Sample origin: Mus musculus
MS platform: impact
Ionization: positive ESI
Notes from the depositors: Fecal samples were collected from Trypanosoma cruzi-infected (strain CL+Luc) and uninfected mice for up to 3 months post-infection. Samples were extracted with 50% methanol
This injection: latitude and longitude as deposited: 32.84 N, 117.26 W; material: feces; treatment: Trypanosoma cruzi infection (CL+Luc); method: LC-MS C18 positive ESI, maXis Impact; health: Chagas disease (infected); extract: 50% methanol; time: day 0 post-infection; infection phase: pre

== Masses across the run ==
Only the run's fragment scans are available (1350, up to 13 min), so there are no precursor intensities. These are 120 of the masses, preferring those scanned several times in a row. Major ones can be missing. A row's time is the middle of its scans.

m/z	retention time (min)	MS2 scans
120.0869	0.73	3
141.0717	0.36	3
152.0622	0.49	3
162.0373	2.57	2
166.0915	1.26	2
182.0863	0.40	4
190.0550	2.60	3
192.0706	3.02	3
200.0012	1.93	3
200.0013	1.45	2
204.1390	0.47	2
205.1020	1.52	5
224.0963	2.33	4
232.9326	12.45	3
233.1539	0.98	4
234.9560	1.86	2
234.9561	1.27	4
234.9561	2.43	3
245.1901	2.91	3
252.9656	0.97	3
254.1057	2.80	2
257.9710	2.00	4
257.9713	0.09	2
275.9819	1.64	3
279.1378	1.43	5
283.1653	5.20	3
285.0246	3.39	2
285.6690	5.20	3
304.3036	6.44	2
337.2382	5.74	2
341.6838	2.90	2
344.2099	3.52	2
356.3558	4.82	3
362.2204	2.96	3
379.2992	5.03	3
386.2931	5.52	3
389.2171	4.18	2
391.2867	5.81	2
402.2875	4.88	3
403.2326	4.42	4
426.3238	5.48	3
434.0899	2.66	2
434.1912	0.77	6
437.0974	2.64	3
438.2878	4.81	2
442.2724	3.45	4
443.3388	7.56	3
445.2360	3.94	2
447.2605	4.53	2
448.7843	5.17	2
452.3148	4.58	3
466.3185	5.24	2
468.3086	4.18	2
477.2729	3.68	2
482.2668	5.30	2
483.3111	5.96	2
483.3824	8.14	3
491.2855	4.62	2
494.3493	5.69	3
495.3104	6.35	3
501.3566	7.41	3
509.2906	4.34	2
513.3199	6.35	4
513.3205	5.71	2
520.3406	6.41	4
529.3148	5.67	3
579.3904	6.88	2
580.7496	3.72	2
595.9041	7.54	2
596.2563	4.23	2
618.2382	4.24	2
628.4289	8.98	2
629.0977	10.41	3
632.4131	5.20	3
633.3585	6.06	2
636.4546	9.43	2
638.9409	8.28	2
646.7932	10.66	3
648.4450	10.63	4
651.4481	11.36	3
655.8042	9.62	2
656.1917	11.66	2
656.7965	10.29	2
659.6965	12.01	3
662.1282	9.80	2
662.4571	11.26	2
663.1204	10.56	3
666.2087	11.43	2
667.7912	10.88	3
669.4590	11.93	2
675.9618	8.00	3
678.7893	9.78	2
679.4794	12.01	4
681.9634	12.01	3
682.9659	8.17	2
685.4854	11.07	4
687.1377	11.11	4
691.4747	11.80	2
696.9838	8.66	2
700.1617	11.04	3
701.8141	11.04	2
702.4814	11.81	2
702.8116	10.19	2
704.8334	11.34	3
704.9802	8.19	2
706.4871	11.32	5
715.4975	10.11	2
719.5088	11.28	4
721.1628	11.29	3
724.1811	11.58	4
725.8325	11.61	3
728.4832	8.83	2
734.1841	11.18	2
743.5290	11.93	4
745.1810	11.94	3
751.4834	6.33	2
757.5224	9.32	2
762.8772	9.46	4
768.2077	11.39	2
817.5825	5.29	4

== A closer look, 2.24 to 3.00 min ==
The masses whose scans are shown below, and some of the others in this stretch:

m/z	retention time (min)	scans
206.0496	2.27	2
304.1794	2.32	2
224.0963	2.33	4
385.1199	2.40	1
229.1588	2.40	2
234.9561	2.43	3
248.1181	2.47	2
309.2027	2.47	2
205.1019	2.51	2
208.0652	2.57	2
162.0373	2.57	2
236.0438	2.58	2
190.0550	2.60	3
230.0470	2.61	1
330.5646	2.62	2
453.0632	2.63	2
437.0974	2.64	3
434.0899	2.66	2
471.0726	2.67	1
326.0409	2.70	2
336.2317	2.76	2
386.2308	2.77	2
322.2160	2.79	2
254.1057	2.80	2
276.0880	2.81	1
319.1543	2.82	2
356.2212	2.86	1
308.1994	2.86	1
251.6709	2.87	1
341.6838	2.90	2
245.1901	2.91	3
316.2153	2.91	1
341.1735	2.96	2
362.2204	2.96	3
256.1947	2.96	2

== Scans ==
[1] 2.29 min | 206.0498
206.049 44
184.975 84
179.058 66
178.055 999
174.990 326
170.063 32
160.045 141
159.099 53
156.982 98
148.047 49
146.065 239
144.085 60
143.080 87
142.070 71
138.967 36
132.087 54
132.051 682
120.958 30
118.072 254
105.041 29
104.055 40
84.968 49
Precursor loses CO to 178.055, CH2O2 to 160.045. No confident formula. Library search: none.

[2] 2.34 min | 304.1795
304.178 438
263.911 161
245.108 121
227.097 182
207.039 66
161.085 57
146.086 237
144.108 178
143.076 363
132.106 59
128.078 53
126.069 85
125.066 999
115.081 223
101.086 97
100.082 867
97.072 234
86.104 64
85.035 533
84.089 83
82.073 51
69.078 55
Tentative composition C14H26NO6+. Much of the strong signal is not assigned to this ion.

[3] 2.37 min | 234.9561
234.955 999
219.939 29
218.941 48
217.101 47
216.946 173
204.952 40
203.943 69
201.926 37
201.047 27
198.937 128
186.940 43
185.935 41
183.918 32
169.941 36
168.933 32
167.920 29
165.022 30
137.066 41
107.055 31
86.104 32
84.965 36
Reads as inorganic or metal-containing ion.

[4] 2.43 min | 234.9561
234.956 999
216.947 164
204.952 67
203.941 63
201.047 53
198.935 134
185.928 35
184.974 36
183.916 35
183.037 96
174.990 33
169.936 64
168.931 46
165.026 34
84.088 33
Reads as inorganic or metal-containing ion.

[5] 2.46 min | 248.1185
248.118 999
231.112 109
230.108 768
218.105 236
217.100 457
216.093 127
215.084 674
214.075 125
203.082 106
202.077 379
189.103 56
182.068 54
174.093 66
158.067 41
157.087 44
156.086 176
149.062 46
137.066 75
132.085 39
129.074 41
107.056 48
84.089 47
Precursor loses H2O to 230.108, CH4O to 216.093, C2H6O to 202.077. No confident formula. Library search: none.

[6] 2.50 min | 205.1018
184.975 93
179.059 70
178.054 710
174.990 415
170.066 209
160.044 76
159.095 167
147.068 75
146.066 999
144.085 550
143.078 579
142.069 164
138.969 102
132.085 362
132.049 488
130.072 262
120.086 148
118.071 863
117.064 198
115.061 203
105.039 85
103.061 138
Precursor loses H2O + NH3 to 170.066, CH2O2 to 159.095. No confident formula. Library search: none.

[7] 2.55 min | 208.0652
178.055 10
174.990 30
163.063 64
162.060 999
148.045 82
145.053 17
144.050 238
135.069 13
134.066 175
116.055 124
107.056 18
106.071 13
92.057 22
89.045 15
Ion C7H14NO4S+, likely [M+H]+ of C7H13NO4S; structure open. Likely class: Carboxylic acids and derivatives.
Peak assignments:
  162.060 C6H12NO2S+ (loss of CH2O2)
  144.050 C6H10NOS+ (loss of CH2O2 + H2O)
  134.066 C5H12NOS+ (loss of C2H2O3)

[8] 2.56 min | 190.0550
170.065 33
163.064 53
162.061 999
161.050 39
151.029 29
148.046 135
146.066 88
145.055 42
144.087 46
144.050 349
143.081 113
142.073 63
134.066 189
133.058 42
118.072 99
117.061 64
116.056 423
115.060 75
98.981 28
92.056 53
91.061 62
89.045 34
Comes out with scan 7, and together they fit one molecule, C7H13NO4S, as [M+H]+ there and [M+H-H2O]+ here. From this scan alone: Reads as metal adduct ion.

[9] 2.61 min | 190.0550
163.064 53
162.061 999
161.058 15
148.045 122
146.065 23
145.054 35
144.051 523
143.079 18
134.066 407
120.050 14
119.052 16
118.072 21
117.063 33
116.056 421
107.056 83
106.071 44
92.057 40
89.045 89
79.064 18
Comes out with scan 7, and together they fit one molecule, C7H13NO4S, as [M+H]+ there and [M+H-H2O]+ here. Going by this scan only: Reads as metal adduct ion.

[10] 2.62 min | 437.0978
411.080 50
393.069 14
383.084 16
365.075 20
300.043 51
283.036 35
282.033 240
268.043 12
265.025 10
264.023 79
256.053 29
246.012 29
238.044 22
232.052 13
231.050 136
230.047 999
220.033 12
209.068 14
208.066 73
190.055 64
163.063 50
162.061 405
Tentative composition C20H18N2NaO8+.
Peak assignments:
  411.080 C18H16N2NaO8+ (loss of C2H2)
  230.047 C12H8NO4+

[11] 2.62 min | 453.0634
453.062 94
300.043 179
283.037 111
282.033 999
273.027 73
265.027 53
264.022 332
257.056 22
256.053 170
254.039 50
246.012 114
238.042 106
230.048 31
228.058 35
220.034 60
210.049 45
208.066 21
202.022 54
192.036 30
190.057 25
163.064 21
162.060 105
Formula candidates: C18H17N2O10S+ 0.09. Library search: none.

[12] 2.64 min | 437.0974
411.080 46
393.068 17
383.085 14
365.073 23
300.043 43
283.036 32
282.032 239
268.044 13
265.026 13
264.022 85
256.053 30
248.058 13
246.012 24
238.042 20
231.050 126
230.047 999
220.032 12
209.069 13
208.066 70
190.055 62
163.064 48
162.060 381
Tentative composition C20H18N2NaO8+.
Peak assignments:
  411.080 C18H16N2NaO8+ (loss of C2H2)
  230.047 C12H8NO4+

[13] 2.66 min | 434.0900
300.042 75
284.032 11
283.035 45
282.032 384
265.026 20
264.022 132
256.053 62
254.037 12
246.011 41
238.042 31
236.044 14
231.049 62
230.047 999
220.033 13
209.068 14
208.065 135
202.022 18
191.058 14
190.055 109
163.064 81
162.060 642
Formula candidates: C15H20N3O10S+ 0.15. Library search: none.

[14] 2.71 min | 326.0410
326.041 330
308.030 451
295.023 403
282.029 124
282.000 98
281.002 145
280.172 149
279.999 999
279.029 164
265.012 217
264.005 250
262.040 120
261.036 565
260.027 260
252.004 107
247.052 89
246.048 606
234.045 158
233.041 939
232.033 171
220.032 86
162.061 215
The ion is C11H12N5O3S2+.

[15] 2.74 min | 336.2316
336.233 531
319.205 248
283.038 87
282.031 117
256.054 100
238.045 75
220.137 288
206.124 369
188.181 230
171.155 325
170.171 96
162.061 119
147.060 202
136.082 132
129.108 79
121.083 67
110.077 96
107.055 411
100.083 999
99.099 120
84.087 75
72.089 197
The ion is C18H30N3O3+. A better scan would help confirm this. Much of the strong signal is not assigned to this ion.

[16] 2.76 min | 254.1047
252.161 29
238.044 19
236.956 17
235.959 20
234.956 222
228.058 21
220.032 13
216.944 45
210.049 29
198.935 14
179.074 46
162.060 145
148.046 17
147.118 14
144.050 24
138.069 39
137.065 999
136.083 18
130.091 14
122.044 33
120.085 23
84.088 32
Formula candidates: C9H20NO5S+ 0.09. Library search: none.

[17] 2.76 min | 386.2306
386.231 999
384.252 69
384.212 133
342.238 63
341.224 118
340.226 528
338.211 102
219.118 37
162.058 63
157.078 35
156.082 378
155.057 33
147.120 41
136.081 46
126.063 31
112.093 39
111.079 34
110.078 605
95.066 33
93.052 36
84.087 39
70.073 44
Tentative composition C18H32N3O6+. A better scan would help confirm this.
Peak assignments:
  386.231 C18H32N3O6+ precursor
  342.238 C17H32N3O4+ (loss of CO2)
  340.226 C17H30N3O4+ (loss of CH2O2)
  338.211 C17H28N3O4+ (loss of CH4O2)
  157.078 C10H9N2+
  156.082 C11H10N+
  155.057 C4H11O6+

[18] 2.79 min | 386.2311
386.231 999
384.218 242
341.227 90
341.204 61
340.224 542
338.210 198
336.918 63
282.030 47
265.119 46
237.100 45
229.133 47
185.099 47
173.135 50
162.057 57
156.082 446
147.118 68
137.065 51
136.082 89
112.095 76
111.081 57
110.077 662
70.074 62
Tentative composition C18H32N3O6+. A better scan would help confirm this.
Peak assignments:
  386.231 C18H32N3O6+ precursor
  340.224 C17H30N3O4+ (loss of CH2O2)
  338.210 C17H28N3O4+ (loss of CH4O2)
  185.099 C13H13O+
  173.135 C13H17+
  162.057 C9H8NO2+
  156.082 C11H10N+
  147.118 C11H15+

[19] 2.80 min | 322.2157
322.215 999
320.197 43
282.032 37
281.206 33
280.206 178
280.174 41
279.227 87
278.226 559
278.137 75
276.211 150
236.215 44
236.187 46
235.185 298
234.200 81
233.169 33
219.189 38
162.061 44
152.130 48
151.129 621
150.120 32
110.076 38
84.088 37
Precursor loses C2H2O to 280.206, CO2 to 278.226, CH2O2 to 276.211. No confident formula. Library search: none.

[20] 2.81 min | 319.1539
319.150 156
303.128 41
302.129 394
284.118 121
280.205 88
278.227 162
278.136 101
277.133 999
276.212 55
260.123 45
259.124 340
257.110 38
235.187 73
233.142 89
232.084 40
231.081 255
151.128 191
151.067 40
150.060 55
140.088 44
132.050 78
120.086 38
Tentative composition C14H19N6O3+. A better scan would help confirm this.
Peak assignments:
  319.150 C14H19N6O3+ precursor
  302.129 C14H16N5O3+ (loss of NH3)
  284.118 C14H14N5O2+ (loss of H2O + NH3)
  277.133 C13H17N4O3+ (loss of CH2N2)
  233.142 C12H17N4O+ (loss of C2H2N2O2)

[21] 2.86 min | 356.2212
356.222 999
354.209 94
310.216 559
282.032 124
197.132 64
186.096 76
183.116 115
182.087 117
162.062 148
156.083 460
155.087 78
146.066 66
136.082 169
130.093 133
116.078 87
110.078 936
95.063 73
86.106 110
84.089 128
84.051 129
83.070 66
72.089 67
Precursor loses CH2O2 to 310.216. Low-mass fragments fit 155.087 C12H11+. No confident formula. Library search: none.

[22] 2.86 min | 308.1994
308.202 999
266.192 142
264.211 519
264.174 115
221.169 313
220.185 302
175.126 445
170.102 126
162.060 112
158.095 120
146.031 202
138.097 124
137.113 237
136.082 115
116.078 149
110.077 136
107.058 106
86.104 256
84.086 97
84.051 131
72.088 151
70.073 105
Precursor loses CO2 to 264.211. No confident formula. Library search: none.

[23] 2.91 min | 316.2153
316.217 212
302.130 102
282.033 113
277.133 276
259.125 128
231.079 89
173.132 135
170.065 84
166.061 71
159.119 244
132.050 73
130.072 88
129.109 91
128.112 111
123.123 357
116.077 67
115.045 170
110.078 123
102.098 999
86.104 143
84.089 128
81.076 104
Tentative composition C16H30NO5+. A better scan would help confirm this. Much of the strong signal is not assigned to this ion.

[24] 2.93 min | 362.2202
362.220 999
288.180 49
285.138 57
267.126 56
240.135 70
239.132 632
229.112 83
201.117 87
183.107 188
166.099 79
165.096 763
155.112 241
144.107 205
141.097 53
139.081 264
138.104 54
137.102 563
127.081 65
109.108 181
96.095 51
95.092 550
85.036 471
Tentative composition C17H32NO7+. Much of the strong signal is not assigned to this ion.

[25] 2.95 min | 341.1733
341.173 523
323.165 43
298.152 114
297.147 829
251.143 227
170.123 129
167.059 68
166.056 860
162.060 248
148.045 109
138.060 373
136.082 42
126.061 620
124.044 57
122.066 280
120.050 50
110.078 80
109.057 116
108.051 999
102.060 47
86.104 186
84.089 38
Reads as metal adduct ion.

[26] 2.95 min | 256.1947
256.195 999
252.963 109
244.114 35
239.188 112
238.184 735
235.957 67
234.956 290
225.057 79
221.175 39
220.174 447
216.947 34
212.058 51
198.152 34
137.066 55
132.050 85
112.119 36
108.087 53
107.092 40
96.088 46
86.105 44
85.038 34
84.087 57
Precursor loses H2O to 238.184, 2 H2O to 220.174. No confident formula. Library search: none.

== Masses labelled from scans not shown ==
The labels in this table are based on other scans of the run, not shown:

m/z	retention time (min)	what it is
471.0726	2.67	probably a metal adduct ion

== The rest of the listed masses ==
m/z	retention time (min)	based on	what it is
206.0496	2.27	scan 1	not assigned
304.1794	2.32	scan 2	tentatively C14H26NO6+ (the spectrum may be mixed)
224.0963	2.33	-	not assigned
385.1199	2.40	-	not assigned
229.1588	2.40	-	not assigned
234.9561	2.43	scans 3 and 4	probably an inorganic or metal-containing ion
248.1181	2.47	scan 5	not assigned
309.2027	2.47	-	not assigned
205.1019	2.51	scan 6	not assigned
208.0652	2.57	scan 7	probably C7H13NO4S [M+H]+
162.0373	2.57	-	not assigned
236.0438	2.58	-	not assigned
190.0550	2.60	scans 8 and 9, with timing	probably [M+H-H2O]+ of the molecule that gives 208.0652 (C7H13NO4S)
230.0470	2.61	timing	probably [M+Na]+ of the molecule that gives 208.0652 (C7H13NO4S)
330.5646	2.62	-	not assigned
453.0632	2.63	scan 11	not assigned
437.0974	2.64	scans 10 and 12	tentatively C20H18N2NaO8+
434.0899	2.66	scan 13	not assigned
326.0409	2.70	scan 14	probably C11H12N5O3S2+
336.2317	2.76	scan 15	probably C18H30N3O3+ (the spectrum may be mixed)
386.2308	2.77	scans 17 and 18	tentatively C18H32N3O6+
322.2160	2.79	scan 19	not assigned
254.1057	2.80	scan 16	not assigned
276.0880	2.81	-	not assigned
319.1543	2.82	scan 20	tentatively C14H19N6O3+
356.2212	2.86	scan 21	not assigned
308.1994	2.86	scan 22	not assigned
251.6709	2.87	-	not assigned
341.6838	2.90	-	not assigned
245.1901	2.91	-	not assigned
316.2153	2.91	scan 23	tentatively C16H30NO5+ (the spectrum may be mixed)
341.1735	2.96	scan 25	probably a metal adduct ion
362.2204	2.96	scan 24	tentatively C17H32NO7+ (the spectrum may be mixed)
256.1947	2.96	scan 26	not assigned

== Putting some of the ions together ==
- At 2.57 min, 3 masses probably come from one molecule, C7H13NO4S: 208.0652 [M+H]+, 230.0470 [M+Na]+ and 190.0550 [M+H-H2O]+.